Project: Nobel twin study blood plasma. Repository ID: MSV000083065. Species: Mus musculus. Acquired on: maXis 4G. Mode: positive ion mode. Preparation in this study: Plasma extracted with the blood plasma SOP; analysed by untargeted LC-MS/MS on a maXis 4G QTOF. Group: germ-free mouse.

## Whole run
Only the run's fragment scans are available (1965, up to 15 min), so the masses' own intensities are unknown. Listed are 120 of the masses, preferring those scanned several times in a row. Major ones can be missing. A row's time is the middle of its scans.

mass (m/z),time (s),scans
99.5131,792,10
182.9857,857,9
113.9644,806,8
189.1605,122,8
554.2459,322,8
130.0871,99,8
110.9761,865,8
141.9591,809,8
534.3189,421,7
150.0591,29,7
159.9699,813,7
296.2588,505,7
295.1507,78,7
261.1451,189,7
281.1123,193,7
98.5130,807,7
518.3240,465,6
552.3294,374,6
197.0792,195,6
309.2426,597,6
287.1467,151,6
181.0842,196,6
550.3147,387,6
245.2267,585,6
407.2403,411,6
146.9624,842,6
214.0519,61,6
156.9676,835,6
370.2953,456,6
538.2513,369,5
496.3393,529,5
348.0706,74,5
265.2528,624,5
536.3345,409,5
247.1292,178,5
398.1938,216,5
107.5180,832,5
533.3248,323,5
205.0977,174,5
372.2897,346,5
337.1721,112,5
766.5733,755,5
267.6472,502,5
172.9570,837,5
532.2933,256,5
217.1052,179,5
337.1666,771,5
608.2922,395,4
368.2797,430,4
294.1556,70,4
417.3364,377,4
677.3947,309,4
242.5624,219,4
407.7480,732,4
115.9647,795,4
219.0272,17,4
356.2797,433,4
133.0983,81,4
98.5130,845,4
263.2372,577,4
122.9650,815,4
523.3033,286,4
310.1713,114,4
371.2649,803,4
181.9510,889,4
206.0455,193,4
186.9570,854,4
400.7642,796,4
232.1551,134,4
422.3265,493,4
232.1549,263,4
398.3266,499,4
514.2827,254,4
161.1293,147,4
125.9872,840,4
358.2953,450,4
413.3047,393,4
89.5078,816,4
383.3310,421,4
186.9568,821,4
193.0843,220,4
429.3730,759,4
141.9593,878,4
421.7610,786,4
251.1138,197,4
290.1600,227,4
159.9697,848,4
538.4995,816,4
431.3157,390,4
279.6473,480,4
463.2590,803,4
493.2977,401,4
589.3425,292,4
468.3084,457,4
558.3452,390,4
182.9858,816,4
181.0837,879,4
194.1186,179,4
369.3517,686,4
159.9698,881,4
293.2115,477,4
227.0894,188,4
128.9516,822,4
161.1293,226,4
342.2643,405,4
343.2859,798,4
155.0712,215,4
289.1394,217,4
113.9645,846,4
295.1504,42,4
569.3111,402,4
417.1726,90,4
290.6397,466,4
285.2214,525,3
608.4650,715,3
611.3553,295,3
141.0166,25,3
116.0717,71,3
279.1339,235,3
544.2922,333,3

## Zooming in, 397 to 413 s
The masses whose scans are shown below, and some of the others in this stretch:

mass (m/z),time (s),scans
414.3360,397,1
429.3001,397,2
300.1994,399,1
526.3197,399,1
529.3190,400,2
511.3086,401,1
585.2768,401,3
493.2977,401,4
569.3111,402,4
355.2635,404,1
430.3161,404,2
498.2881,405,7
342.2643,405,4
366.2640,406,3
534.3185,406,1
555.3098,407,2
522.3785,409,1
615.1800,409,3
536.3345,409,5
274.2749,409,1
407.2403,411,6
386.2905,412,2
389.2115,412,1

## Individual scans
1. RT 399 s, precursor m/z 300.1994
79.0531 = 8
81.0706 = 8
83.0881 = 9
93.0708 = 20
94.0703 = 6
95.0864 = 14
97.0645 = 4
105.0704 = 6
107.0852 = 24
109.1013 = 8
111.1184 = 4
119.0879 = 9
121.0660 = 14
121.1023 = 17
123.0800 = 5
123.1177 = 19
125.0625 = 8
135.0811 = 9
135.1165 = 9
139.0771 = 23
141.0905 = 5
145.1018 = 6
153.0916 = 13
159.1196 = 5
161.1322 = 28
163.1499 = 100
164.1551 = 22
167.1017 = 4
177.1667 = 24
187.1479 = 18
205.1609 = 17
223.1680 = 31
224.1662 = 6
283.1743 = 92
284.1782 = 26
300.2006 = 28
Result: Composition C16H30NO2S+; not identified further. A better scan would help confirm this. Confidence 0.92.
Peaks: 81.0706: C6H9+ | 93.0708: C7H9+ | 95.0864: C7H11+ | 97.0645: C6H9O+ | 105.0704: C8H9+ | 107.0852: C8H11+ | 109.1013: C8H13+ | 111.1184: C8H15+ | 121.0660: C8H9O+ | 121.1023: C9H13+ | 123.1177: C9H15+ | 135.0811: C9H11O+ | 145.1018: C11H13+ | 153.0916: C9H13O2+ | 163.1499: C12H19+ | 224.1662: C13H22NO2+ (C3H8S lost) | 283.1743: C16H27O2S+ (NH3 lost) | 300.2006: C16H30NO2S+ precursor

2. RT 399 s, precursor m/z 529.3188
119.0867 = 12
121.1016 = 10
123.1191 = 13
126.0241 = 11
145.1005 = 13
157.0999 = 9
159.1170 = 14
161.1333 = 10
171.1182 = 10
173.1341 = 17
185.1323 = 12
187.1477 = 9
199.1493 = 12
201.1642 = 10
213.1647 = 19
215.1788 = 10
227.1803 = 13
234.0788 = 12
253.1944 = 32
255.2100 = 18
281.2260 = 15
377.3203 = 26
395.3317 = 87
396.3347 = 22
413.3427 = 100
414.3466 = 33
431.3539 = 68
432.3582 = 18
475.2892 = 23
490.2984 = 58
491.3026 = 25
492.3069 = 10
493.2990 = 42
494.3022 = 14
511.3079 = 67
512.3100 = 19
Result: Composition C28H49O7S+; not identified further.

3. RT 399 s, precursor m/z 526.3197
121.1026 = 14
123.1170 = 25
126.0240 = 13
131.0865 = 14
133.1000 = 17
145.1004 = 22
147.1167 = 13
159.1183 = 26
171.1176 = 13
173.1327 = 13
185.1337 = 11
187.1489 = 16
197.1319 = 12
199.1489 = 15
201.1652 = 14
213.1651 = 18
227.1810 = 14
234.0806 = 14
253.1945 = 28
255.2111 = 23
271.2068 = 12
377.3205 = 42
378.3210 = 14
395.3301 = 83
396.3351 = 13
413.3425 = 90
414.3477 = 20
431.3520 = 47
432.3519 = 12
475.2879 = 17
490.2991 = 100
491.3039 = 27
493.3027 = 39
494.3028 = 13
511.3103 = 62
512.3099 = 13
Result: Composition C28H48NO6S+; not identified further. A better scan would help confirm this.

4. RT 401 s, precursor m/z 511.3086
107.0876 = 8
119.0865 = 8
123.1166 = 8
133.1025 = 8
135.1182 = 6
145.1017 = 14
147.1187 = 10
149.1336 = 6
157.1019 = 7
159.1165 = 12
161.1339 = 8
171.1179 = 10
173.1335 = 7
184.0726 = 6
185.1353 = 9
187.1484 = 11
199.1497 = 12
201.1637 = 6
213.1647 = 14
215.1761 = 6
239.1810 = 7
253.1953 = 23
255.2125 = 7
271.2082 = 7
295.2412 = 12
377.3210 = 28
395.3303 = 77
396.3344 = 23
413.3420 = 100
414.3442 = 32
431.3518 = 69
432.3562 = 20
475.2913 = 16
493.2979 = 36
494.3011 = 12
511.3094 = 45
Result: Composition C28H47O6S+; not identified further. Another ion of the same compound would help confirm this.

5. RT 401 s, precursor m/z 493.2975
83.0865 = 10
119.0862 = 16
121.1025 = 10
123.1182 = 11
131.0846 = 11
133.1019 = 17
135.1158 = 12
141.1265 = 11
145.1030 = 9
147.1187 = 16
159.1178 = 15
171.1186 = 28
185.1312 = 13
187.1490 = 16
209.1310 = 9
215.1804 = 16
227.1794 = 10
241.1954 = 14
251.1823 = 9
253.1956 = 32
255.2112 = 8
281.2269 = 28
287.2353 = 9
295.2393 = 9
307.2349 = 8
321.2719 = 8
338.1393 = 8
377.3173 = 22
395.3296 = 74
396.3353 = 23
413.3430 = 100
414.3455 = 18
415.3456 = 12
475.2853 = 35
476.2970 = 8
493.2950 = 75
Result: Losses from the precursor: SO3 to 413.3430. Low-mass fragments fit 171.1186 C13H15+, 159.1178 C12H15+, 133.1019 C10H13+, 123.1182 C9H15+, 121.1025 C9H13+, 119.0862 C9H11+, 83.0865 C6H11+. No confident formula. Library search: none.

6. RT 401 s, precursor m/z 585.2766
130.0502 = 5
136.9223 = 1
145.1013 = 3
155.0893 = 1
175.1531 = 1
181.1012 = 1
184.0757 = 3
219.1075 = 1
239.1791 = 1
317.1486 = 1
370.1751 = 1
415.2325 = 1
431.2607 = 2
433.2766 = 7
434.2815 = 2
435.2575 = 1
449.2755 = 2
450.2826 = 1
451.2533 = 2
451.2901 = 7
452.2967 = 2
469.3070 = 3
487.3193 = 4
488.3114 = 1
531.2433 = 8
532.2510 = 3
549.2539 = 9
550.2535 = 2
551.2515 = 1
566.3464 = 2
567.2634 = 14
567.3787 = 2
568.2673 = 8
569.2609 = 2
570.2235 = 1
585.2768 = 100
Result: Low-mass fragments fit 145.1013 C11H13+, 130.0502 C5H8NO3+. No confident formula. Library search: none.

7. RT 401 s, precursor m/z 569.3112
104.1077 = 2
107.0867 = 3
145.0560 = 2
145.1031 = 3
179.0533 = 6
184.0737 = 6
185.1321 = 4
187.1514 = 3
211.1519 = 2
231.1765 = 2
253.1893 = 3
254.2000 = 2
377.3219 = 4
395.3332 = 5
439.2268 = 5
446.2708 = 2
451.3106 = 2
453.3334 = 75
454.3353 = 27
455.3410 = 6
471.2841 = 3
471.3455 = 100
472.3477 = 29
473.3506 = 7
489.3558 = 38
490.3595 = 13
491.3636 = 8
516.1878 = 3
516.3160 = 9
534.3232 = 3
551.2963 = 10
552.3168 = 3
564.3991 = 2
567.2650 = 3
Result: C28H50NaO8S+; most likely C28H50O8S as [M+Na]+. No structure assigned.

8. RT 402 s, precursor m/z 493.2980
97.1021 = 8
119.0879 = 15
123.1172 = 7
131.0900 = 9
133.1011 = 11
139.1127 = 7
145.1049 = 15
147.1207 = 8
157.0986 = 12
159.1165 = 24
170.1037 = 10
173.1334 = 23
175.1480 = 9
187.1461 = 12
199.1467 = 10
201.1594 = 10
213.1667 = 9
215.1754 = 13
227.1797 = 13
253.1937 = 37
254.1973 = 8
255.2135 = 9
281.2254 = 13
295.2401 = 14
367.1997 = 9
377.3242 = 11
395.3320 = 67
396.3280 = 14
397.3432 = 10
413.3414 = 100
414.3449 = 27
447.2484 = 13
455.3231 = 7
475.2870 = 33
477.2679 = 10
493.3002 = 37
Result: Ion formula probably C28H45O5S+. A better scan would help confirm this.

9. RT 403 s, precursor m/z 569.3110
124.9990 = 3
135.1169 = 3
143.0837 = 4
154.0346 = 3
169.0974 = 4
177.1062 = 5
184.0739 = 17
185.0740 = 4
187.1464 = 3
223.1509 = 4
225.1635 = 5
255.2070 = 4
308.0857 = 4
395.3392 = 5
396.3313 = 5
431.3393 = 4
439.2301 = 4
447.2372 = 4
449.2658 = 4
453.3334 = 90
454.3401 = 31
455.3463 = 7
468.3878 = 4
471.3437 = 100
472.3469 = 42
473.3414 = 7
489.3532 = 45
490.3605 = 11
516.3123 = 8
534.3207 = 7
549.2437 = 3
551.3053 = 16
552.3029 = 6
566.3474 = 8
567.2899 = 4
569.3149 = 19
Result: C28H50NaO8S+; most likely C28H50O8S as [M+Na]+. No structure assigned.

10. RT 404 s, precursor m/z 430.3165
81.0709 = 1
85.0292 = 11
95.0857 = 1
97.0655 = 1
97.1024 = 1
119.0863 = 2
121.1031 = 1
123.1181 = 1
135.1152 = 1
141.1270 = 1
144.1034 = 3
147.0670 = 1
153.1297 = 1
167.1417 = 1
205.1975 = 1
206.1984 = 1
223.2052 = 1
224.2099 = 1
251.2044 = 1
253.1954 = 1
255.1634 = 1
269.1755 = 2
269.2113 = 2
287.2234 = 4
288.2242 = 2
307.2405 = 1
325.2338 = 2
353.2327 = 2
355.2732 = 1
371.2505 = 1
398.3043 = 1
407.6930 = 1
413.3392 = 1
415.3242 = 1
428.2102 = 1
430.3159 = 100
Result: Fragments are those of a acylcarnitine. Mass fits CAR 16:1;O2, C23H43NO6, as [M+H]+.
Peaks: 81.0709: C6H9+ | 85.0292: C4H5O2+ | 95.0857: C7H11+ | 97.0655: C6H9O+ | 97.1024: C7H13+ | 119.0863: C9H11+ | 123.1181: C9H15+ | 144.1034: C7H14NO2+ | 269.1755: C15H25O4+ | 269.2113: C16H29O3+ | 287.2234: C16H31O4+ | 353.2327: C20H33O5+ | 430.3159: C23H44NO6+ precursor

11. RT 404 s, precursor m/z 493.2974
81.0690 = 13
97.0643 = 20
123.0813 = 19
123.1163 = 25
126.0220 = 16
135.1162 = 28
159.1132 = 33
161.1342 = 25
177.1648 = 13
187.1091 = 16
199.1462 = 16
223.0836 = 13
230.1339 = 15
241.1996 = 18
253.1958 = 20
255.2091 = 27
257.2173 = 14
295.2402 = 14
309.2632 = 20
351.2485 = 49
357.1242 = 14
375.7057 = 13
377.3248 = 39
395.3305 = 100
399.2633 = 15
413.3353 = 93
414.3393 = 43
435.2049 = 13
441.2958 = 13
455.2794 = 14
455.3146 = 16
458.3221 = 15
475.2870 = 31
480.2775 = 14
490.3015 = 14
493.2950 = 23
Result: Ion formula probably C28H45O5S+. A better scan would help confirm this.

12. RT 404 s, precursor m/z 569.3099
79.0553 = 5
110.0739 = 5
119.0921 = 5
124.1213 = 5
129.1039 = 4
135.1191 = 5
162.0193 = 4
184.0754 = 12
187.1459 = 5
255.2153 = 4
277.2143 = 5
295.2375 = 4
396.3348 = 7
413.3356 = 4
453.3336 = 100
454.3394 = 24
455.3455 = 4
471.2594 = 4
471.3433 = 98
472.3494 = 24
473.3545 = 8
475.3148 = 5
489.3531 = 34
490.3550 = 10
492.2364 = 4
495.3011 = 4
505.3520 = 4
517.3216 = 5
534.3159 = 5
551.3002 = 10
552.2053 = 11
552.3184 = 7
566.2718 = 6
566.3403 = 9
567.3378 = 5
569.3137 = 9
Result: C28H50NaO8S+; most likely C28H50O8S as [M+Na]+. No structure assigned.

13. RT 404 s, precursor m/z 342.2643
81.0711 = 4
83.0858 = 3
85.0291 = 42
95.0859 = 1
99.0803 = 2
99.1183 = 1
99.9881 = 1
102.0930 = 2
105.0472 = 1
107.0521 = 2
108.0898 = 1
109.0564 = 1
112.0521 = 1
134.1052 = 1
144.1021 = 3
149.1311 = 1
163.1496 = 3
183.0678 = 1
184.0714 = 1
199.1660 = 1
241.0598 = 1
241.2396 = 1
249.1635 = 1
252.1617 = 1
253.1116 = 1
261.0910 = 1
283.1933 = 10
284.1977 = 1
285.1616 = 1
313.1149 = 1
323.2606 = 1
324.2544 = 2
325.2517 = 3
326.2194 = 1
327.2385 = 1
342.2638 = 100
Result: [M+H]+ of CAR 12:1, C19H35NO4 (rule-based lipid annotation).
Peaks: 81.0711: C6H9+ | 83.0858: C6H11+ | 85.0291: C4H5O2+ | 144.1021: C7H14NO2+ | 163.1496: C12H19+ | 283.1933: C16H27O4+ (C3H9N lost) | 342.2638: C19H36NO4+ precursor

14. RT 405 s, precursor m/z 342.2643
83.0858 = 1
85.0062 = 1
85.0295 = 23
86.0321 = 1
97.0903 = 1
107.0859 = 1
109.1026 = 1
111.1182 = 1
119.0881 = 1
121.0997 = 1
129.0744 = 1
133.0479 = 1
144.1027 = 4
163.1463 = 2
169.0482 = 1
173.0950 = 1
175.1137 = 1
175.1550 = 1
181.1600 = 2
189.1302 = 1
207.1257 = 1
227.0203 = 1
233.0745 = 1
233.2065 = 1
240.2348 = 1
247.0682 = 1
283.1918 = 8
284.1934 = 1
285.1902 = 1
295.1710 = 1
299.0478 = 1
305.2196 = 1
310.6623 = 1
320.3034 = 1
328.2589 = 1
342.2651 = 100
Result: Lipid: CAR 12:1 (C19H35NO4, [M+H]+). The chain is known only by its carbons and double bonds.
Peaks: 85.0295: C4H5O2+ | 144.1027: C7H14NO2+ | 181.1600: C12H21O+ | 283.1918: C16H27O4+ (C3H9N lost) | 342.2651: C19H36NO4+ precursor

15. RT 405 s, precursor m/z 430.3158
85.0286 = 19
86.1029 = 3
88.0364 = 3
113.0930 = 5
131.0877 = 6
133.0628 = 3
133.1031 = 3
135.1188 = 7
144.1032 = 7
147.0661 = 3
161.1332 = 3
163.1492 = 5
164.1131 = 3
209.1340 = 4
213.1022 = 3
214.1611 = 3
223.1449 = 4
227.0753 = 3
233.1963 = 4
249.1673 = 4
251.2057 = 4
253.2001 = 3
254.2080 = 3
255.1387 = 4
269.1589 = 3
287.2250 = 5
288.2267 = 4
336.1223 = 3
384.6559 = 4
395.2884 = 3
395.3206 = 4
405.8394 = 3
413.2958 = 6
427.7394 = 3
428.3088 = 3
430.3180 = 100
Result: Fragments are those of a acylcarnitine. Mass fits CAR 16:1;O2, C23H43NO6, as [M+H]+.
Peaks: 85.0286: C4H5O2+ | 144.1032: C7H14NO2+ | 147.0661: C6H11O4+ | 161.1332: C12H17+ | 163.1492: C12H19+ | 209.1340: C16H17+ | 214.1611: C15H20N+ | 430.3180: C23H44NO6+ precursor

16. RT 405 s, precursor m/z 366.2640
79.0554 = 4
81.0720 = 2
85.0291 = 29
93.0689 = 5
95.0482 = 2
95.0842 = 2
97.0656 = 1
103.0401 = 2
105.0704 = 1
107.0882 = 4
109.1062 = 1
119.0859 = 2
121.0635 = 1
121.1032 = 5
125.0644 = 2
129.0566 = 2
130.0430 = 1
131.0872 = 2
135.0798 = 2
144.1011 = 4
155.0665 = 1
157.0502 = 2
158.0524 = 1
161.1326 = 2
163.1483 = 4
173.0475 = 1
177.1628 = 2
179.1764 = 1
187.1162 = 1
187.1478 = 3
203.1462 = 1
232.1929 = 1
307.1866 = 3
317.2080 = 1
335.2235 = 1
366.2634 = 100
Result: Candidate ion formulas, none certain: C21H36NO4+, score 0.60. Under C21H36NO4+: assigned product ions: 335.2235 C20H31O4+, 163.1483 C12H19+, 161.1326 C12H17+, 157.0502 C7H9O4+, 131.0872 C10H11+, 119.0859 C9H11+, 105.0704 C8H9+, 103.0401 C4H7O3+, 97.0656 C6H9O+, 85.0291 C4H5O2+, 79.0554 C6H7+. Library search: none.

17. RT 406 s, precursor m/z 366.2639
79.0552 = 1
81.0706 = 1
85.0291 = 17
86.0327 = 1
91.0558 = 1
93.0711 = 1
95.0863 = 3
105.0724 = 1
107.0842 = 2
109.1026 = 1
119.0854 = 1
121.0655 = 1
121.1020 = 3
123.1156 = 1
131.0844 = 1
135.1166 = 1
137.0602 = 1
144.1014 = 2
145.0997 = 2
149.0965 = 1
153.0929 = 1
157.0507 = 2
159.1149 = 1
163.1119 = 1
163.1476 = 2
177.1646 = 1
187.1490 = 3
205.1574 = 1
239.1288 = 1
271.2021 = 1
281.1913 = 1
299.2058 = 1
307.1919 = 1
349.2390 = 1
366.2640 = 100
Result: Lipid: CAR 14:3 (C21H35NO4, [M+H]+).
Peaks: 79.0552: C6H7+ | 81.0706: C6H9+ | 85.0291: C4H5O2+ | 93.0711: C7H9+ | 95.0863: C7H11+ | 109.1026: C8H13+ | 119.0854: C9H11+ | 121.1020: C9H13+ | 137.0602: C8H9O2+ | 149.0965: C10H13O+ | 157.0507: C7H9O4+ | 177.1646: C13H21+ | 187.1490: C14H19+ | 307.1919: C18H27O4+ (C3H9N lost) | 349.2390: C21H33O4+ (NH3 lost) | 366.2640: C21H36NO4+ precursor

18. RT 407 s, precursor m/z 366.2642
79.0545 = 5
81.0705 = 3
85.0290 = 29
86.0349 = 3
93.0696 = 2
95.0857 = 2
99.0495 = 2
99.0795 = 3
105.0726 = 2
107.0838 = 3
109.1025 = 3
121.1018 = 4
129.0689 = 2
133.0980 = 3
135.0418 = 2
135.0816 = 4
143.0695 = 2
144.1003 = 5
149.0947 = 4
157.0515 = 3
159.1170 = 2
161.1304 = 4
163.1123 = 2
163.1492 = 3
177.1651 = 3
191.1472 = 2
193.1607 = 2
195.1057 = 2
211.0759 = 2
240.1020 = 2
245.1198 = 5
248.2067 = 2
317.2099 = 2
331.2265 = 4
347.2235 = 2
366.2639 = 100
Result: Ion formula probably C21H36NO4+. Confidence 0.89.
Peaks: 79.0545: C6H7+ | 81.0705: C6H9+ | 85.0290: C4H5O2+ | 93.0696: C7H9+ | 95.0857: C7H11+ | 109.1025: C8H13+ | 121.1018: C9H13+ | 135.0816: C9H11O+ | 159.1170: C12H15+ | 163.1123: C11H15O+ | 163.1492: C12H19+ | 177.1651: C13H21+ | 193.1607: C13H21O+ | 366.2639: C21H36NO4+ precursor

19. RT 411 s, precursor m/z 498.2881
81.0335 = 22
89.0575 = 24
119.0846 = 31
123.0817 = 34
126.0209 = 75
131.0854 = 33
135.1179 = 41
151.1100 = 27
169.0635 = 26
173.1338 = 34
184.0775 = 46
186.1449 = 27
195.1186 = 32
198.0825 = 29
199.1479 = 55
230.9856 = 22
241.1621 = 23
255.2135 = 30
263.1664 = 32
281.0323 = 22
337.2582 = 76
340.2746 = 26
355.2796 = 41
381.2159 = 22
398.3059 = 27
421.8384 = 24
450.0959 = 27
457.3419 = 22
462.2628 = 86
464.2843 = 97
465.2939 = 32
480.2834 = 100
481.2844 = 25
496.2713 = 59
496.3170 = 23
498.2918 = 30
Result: C26H44NO6S+; most likely C26H43NO6S as [M+H]+. No structure assigned.

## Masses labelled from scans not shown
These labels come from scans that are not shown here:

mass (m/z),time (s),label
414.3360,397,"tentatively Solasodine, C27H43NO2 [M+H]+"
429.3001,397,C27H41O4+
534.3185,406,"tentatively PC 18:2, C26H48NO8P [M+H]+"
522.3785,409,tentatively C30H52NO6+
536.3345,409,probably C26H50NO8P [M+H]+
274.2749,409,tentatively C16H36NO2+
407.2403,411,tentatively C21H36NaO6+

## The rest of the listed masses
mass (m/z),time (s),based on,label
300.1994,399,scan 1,probably C16H30NO2S+
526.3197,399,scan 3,probably C28H48NO6S+
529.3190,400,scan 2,probably C28H49O7S+
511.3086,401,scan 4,probably C28H47O6S+
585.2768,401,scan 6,unknown
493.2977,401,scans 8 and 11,tentatively C28H45O5S+
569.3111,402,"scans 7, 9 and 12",probably C28H50O8S [M+Na]+
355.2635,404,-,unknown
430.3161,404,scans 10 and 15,"CAR 16:1;O2, C23H43NO6 [M+H]+"
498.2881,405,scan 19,probably C26H43NO6S [M+H]+
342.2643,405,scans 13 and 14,"CAR 12:1, C19H35NO4 [M+H]+"
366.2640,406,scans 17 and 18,"CAR 14:3, C21H35NO4 [M+H]+"
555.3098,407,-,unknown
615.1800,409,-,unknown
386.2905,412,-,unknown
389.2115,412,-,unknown